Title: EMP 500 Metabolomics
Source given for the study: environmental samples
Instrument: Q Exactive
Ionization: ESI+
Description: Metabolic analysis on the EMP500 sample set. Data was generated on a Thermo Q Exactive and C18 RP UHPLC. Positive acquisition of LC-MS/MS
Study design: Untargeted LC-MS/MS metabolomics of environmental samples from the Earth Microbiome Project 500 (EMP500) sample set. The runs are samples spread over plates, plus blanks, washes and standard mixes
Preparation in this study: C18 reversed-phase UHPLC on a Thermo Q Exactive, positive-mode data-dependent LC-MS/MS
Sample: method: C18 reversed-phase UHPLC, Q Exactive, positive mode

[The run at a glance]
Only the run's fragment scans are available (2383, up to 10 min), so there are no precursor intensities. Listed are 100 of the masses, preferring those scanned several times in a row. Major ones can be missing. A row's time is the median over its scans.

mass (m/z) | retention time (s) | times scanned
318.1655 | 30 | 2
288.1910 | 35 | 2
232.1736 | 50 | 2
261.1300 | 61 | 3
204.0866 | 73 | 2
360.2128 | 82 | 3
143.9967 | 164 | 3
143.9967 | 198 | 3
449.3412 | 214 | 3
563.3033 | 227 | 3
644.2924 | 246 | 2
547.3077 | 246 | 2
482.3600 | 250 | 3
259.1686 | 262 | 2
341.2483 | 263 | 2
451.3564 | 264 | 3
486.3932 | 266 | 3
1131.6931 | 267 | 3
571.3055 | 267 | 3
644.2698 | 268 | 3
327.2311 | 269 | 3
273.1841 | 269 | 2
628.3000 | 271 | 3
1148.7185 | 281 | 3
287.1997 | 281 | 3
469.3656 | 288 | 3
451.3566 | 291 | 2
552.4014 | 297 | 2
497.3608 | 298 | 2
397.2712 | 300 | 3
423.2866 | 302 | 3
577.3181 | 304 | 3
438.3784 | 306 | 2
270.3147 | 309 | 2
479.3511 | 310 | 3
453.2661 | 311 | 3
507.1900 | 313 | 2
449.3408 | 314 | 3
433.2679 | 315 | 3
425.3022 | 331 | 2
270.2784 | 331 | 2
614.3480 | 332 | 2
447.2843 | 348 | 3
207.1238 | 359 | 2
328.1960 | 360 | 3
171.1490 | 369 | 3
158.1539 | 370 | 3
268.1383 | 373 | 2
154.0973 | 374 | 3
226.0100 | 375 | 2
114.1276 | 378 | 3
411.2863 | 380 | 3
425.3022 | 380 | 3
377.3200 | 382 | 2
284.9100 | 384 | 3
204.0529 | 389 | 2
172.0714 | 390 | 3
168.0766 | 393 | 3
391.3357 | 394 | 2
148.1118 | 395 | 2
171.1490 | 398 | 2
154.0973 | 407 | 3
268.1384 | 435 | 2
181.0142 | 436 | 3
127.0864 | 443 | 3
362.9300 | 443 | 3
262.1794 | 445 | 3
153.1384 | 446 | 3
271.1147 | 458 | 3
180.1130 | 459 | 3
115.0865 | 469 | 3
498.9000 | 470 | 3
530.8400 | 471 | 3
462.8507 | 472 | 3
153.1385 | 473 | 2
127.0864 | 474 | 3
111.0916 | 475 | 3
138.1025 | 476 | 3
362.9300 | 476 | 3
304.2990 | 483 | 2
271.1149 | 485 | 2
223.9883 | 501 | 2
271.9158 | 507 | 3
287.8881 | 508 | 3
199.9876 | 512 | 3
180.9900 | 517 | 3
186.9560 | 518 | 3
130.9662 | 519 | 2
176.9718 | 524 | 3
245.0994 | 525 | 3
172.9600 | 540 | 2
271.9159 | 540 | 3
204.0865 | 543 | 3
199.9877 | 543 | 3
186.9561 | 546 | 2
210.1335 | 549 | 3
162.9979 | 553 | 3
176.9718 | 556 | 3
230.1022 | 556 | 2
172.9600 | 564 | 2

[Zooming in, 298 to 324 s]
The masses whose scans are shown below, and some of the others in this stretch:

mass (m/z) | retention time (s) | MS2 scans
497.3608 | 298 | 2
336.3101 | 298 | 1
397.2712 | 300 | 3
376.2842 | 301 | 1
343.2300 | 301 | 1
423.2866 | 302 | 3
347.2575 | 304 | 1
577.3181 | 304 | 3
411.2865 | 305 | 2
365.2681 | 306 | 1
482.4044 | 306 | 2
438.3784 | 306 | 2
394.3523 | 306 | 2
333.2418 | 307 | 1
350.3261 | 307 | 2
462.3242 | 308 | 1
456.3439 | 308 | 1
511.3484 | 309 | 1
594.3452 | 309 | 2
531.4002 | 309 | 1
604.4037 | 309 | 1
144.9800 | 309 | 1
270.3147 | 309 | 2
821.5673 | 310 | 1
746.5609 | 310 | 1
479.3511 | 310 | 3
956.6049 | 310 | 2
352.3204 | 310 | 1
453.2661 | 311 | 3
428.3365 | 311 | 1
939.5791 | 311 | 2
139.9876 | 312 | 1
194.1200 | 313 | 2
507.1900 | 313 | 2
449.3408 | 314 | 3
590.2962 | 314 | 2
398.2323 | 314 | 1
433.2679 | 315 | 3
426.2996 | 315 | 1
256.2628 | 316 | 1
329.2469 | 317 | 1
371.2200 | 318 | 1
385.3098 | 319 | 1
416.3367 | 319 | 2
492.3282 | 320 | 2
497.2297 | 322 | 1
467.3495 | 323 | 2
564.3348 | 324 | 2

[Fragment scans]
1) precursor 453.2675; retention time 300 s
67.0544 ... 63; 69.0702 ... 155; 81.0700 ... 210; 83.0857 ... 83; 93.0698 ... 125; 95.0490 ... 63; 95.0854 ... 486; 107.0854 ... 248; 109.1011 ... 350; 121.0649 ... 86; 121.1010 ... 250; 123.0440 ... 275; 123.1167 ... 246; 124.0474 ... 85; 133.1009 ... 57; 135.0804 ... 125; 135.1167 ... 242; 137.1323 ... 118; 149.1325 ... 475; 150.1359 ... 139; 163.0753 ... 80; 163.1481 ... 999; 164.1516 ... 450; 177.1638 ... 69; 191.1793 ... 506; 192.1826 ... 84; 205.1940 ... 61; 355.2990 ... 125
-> Small ions: 163.1481 C12H19+, 149.1325 C11H17+, 121.1010 C9H13+, 109.1011 C8H13+, 95.0854 C7H11+. Candidate ion formulas, none certain: C21H41O10+, score 0.22.

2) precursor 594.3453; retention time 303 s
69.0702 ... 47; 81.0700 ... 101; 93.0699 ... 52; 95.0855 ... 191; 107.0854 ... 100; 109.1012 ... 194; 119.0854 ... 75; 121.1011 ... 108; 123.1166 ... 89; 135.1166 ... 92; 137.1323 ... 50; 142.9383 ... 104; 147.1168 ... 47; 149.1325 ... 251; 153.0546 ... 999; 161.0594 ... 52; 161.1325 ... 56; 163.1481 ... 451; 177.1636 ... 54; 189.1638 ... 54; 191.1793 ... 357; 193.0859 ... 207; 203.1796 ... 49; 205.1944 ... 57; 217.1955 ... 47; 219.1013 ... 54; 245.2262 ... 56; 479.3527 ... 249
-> Small ions: 163.1481 C12H19+, 149.1325 C11H17+, 121.1011 C9H13+, 109.1012 C8H13+, 95.0855 C7H11+.

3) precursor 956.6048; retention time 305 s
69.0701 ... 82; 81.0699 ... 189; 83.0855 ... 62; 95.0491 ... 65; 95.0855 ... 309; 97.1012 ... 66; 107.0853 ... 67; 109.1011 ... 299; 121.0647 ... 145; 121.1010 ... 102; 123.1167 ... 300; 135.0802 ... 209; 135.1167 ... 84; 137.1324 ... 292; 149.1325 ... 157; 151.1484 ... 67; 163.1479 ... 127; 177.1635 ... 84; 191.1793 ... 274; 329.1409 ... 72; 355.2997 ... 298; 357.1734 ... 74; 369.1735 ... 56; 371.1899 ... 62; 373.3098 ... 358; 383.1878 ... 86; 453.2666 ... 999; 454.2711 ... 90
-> Small ions: 137.1324 C10H17+, 123.1167 C9H15+, 109.1011 C8H13+, 95.0855 C7H11+, 81.0699 C6H9+.

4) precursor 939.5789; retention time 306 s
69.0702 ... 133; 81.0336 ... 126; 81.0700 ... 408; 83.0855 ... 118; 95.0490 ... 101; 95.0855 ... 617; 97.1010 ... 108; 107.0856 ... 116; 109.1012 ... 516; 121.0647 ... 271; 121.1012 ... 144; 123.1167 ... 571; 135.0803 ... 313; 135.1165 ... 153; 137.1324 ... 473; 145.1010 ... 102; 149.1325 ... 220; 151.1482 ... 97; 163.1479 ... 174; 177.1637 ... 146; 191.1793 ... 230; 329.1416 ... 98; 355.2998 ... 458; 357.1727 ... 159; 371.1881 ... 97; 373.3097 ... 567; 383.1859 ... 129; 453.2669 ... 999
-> Small ions: 137.1324 C10H17+, 123.1167 C9H15+, 109.1012 C8H13+, 95.0855 C7H11+, 81.0700 C6H9+.

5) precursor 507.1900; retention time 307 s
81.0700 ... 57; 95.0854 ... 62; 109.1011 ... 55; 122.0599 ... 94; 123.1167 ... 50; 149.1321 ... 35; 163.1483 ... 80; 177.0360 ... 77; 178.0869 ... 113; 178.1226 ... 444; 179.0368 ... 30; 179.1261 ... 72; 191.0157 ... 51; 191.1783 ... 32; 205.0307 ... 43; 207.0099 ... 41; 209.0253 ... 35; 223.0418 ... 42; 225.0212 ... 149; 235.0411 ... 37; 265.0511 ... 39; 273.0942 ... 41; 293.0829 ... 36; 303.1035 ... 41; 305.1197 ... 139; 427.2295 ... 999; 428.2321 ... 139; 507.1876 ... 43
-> Small ions: 163.1483 C12H19+, 123.1167 C9H15+, 109.1011 C8H13+, 95.0854 C7H11+, 81.0700 C6H9+.

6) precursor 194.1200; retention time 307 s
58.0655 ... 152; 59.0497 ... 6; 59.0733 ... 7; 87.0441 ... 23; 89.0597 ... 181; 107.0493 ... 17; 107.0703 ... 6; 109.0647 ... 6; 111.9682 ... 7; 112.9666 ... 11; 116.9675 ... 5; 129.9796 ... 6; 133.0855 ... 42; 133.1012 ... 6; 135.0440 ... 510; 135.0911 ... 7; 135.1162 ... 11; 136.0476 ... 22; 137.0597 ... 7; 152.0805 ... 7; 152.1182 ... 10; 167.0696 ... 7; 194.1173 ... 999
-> Fragments: 135.0440 C8H7O2+, 87.0441 C4H7O2+, 58.0655 C3H8N+. C11H16NO2+; most likely C11H15NO2 as [M+H]+. No structure assigned.
Candidates for C11H15NO2 [M+H]+, with the chance of each: Butyl 4-aminobenzoate, CCCCOC(=O)c1ccc(N)cc1, p=0.20 | pentyl pyridine-4-carboxylate, CCCCCOC(=O)c1ccncc1, p=0.04 | something else, p=0.76

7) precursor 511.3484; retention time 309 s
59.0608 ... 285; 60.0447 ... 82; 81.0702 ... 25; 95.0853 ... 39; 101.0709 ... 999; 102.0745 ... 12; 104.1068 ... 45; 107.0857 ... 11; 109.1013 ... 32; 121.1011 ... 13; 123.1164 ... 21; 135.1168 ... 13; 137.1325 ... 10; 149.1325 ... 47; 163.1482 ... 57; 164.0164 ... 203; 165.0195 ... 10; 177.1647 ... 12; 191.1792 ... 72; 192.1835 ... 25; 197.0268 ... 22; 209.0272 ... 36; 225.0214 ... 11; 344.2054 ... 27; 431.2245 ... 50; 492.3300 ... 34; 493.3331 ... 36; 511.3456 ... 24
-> Small ions: 163.1482 C12H19+, 101.0709 C4H9N2O+, 60.0447 C2H6NO+, 59.0608 C2H7N2+.

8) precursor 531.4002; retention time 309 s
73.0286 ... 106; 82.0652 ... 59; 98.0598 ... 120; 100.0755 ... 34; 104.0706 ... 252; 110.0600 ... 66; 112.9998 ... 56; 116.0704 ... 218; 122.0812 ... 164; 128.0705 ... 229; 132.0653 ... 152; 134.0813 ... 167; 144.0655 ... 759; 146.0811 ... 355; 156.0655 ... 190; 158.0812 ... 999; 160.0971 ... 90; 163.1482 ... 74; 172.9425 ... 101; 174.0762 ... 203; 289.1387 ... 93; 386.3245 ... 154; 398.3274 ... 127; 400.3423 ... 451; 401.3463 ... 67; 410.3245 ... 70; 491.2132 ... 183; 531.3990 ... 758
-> Small ions: 158.0812 C7H12NO3+, 146.0811 C6H12NO3+, 144.0655 C6H10NO3+, 116.0704 C5H10NO2+, 104.0706 C4H10NO2+. Candidate ion formulas, none certain: C28H55N2O7+, score 0.31.

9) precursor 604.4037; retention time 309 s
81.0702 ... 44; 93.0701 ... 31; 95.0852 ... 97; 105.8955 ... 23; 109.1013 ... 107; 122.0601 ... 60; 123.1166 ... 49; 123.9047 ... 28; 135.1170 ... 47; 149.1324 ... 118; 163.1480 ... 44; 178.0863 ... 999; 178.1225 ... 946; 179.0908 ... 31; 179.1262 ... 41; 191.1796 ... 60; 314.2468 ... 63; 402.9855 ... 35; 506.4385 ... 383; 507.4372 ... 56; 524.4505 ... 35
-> Small ions: 149.1324 C11H17+, 122.0601 C7H8NO+, 109.1013 C8H13+, 95.0852 C7H11+.

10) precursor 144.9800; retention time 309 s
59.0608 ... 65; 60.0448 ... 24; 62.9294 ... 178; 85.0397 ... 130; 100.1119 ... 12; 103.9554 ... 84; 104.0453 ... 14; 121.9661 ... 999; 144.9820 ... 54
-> Reads as inorganic or metal-containing ion. This scan alone may not settle the call.

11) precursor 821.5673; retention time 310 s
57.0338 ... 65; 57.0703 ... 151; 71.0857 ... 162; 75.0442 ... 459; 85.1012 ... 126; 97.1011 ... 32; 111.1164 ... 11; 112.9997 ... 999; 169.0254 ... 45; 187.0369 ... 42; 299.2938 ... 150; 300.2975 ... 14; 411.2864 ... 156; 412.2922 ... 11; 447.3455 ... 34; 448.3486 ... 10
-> Tentatively the lipid LPA O-17:0 (C20H43O6P, [2M+H]+). This ion alone may not settle the call.

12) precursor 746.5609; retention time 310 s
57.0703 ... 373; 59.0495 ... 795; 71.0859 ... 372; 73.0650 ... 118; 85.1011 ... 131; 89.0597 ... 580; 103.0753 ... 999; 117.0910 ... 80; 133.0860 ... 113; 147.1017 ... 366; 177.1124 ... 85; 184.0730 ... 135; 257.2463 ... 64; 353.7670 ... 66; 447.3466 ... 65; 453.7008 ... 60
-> Assigned ions: 103.0753 C5H11O2+, 89.0597 C4H9O2+, 59.0495 C3H7O+, 57.0703 C4H9+. [M+NH4]+ of C37H76O13; a weak lead is CCCCCCCCCCCCOCCOCCOCCOCCOCCOCCOCCOCCOCCOCCOCCOCCOC or something close to it. Likely class: Organooxygen compounds.

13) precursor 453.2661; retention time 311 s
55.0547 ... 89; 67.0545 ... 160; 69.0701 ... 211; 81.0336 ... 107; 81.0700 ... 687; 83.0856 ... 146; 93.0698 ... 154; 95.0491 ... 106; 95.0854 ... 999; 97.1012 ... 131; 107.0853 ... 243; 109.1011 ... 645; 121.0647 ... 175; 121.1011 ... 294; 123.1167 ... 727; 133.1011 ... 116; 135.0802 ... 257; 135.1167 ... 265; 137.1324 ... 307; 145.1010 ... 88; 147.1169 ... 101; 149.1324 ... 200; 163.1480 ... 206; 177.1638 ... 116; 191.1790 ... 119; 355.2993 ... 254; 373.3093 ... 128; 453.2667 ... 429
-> Precursor loses SO3 to 373.3093. Assigned product ions: 123.1167 C9H15+, 109.1011 C8H13+, 95.0854 C7H11+, 81.0700 C6H9+. Best ion formula, uncertain: C25H41O5S+.
Candidates for C25H40O5S [M+H]+, with the chance of each: halisulfate-7, CC1CCC2C(=CCCC2(C)C)C1(C)CCC(CCCc1ccoc1)COS(=O)(=O)O, p=0.10 | CC(=CCCC(CCCc1ccoc1)COS(=O)(=O)O)CCC1(C)C(C)=CCCC1C, p=0.05 | CC1=CCC2C(C)(C)CCCC2(C)C1CC(OS(=O)(=O)O)C(C)CCCc1ccoc1, p=0.04 | C=C1CCCC2C1(C)CCC(C)C2(C)CCC(CCCc1ccoc1)COS(=O)(=O)O, p=0.03 | something else, p=0.78

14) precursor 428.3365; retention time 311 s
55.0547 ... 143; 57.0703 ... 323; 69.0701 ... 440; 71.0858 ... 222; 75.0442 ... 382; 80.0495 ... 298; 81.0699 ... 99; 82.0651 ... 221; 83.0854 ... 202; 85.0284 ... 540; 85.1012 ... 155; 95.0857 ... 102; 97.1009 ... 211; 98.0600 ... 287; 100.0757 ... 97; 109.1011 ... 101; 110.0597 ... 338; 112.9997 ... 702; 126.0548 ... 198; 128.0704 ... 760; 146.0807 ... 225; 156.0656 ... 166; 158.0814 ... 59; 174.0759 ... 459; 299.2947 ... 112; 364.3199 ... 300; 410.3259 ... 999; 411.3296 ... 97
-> Assigned product ions: 410.3259 C24H44NO4+, 174.0759 C7H12NO4+, 128.0704 C6H10NO2+, 85.0284 C4H5O2+. Level 3: CAR 17:1;O | C24H45NO5 | [M+H]+.

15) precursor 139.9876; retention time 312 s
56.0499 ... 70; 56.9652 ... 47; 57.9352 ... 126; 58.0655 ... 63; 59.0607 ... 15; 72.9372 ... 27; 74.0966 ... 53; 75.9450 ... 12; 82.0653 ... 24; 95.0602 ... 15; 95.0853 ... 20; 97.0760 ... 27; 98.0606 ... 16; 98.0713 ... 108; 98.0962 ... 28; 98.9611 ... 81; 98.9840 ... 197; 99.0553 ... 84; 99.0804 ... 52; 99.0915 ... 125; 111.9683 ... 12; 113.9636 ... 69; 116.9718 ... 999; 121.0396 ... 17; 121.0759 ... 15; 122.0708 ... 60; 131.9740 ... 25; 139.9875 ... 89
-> Probably not a sample metabolite as such: nickel adduct ion, NiC4H6N2+.

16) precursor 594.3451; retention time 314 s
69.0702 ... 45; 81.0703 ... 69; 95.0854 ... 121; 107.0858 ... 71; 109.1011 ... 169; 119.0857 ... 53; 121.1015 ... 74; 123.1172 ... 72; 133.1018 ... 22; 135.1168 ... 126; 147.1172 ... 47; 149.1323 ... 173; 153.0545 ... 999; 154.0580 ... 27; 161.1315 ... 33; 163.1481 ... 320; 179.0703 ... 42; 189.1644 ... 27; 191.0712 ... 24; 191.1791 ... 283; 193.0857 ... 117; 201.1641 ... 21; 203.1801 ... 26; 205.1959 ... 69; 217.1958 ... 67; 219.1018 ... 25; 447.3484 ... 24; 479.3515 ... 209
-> Small ions: 163.1481 C12H19+, 149.1323 C11H17+, 135.1168 C10H15+, 109.1011 C8H13+, 95.0854 C7H11+.

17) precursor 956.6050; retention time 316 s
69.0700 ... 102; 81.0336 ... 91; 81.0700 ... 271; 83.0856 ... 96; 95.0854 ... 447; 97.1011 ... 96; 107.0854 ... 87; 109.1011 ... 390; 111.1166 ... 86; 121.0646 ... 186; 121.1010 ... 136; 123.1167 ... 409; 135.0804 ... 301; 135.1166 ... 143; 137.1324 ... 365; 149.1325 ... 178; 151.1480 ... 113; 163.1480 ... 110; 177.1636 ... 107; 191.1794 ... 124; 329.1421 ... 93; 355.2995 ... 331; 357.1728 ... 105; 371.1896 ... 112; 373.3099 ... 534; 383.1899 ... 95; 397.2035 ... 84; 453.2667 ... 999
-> Small ions: 137.1324 C10H17+, 123.1167 C9H15+, 109.1011 C8H13+, 95.0854 C7H11+, 81.0700 C6H9+.

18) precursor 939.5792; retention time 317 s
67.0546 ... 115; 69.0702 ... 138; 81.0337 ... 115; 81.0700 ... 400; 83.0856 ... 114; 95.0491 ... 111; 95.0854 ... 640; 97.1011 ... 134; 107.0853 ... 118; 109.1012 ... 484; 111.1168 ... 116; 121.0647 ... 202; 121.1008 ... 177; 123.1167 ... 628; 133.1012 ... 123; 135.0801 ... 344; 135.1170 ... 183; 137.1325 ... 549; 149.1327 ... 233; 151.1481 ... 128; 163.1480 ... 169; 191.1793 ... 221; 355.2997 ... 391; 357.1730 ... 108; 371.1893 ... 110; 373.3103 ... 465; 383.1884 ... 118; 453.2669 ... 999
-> Small ions: 137.1325 C10H17+, 123.1167 C9H15+, 109.1012 C8H13+, 95.0854 C7H11+, 81.0700 C6H9+.

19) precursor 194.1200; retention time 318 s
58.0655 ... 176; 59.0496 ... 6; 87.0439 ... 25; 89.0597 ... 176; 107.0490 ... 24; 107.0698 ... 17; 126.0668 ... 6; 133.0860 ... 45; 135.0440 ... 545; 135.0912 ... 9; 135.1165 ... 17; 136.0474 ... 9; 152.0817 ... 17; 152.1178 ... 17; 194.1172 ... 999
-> Assigned product ions: 135.0440 C8H7O2+, 87.0439 C4H7O2+, 58.0655 C3H8N+. C11H16NO2+; most likely C11H15NO2 as [M+H]+. No structure assigned.
Candidates for C11H15NO2 [M+H]+, with the chance of each: Butyl 4-aminobenzoate, CCCCOC(=O)c1ccc(N)cc1, p=0.20 | pentyl pyridine-4-carboxylate, CCCCCOC(=O)c1ccncc1, p=0.04 | something else, p=0.76

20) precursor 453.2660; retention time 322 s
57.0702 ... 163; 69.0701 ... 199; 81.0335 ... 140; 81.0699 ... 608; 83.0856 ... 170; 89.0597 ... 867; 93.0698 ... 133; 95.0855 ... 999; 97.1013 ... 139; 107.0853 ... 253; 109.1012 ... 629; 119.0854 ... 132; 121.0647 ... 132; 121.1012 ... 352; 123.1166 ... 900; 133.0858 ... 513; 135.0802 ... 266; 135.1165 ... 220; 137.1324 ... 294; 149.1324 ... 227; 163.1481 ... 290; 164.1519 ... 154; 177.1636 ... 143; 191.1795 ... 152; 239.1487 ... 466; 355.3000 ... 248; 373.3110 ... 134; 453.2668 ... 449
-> Precursor loses SO3 to 373.3110. Assigned product ions: 123.1166 C9H15+, 95.0855 C7H11+. Best ion formula, uncertain: C25H41O5S+.
Candidates for C25H40O5S [M+H]+, with the chance of each: halisulfate-7, CC1CCC2C(=CCCC2(C)C)C1(C)CCC(CCCc1ccoc1)COS(=O)(=O)O, p=0.09 | CC(=CCCC(CCCc1ccoc1)COS(=O)(=O)O)CCC1(C)C(C)=CCCC1C, p=0.05 | CC1=CCC2C(C)(C)CCCC2(C)C1CC(OS(=O)(=O)O)C(C)CCCc1ccoc1, p=0.04 | C=C1CCCC2C1(C)CCC(C)C2(C)CCC(CCCc1ccoc1)COS(=O)(=O)O, p=0.03 | something else, p=0.79

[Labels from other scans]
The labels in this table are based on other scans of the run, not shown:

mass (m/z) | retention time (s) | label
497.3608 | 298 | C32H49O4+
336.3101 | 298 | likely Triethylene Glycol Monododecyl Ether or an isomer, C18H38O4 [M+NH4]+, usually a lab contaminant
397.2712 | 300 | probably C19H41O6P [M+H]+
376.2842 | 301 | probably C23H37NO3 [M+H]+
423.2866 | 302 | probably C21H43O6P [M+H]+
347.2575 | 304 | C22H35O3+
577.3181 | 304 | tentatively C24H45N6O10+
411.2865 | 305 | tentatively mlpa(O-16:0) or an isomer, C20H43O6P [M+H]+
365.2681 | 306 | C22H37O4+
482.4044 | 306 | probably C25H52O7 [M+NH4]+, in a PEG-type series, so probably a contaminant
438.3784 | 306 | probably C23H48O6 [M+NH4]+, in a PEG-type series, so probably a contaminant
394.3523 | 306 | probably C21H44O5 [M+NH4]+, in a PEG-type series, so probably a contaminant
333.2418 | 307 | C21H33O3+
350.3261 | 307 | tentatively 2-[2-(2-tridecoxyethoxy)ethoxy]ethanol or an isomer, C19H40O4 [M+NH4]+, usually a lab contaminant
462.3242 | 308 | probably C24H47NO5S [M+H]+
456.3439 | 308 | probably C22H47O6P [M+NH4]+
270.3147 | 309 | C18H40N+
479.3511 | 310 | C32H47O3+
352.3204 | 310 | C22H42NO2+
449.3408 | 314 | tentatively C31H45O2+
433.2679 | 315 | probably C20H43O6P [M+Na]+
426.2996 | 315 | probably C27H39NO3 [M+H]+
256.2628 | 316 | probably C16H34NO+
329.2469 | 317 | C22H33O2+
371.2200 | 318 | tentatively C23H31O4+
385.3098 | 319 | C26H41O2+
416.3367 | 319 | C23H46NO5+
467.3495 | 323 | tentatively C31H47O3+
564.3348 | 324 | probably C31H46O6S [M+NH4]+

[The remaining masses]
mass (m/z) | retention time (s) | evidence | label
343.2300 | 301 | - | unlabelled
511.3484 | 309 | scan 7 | unlabelled
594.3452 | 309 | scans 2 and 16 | unlabelled
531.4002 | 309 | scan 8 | unlabelled
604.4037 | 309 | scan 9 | unlabelled
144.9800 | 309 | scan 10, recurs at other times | probably an inorganic or metal-containing ion (perhaps background, or a peak's tail)
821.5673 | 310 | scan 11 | tentatively LPA O-17:0, C20H43O6P [2M+H]+
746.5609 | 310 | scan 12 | tentatively CCCCCCCCCCCCOCCOCCOCCOCCOCCOCCOCCOCCOCCOCCOCCOCCOC or an isomer, C37H76O13 [M+NH4]+, usually a lab contaminant
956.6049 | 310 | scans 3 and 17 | unlabelled
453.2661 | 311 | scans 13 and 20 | tentatively C25H41O5S+
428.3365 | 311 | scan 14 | CAR 17:1;O, C24H45NO5 [M+H]+
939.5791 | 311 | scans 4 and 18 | unlabelled
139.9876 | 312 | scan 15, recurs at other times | probably a nickel adduct ion (perhaps background, or a peak's tail)
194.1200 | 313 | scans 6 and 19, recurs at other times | probably C11H15NO2 [M+H]+ (perhaps background, or a peak's tail)
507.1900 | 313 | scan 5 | unlabelled
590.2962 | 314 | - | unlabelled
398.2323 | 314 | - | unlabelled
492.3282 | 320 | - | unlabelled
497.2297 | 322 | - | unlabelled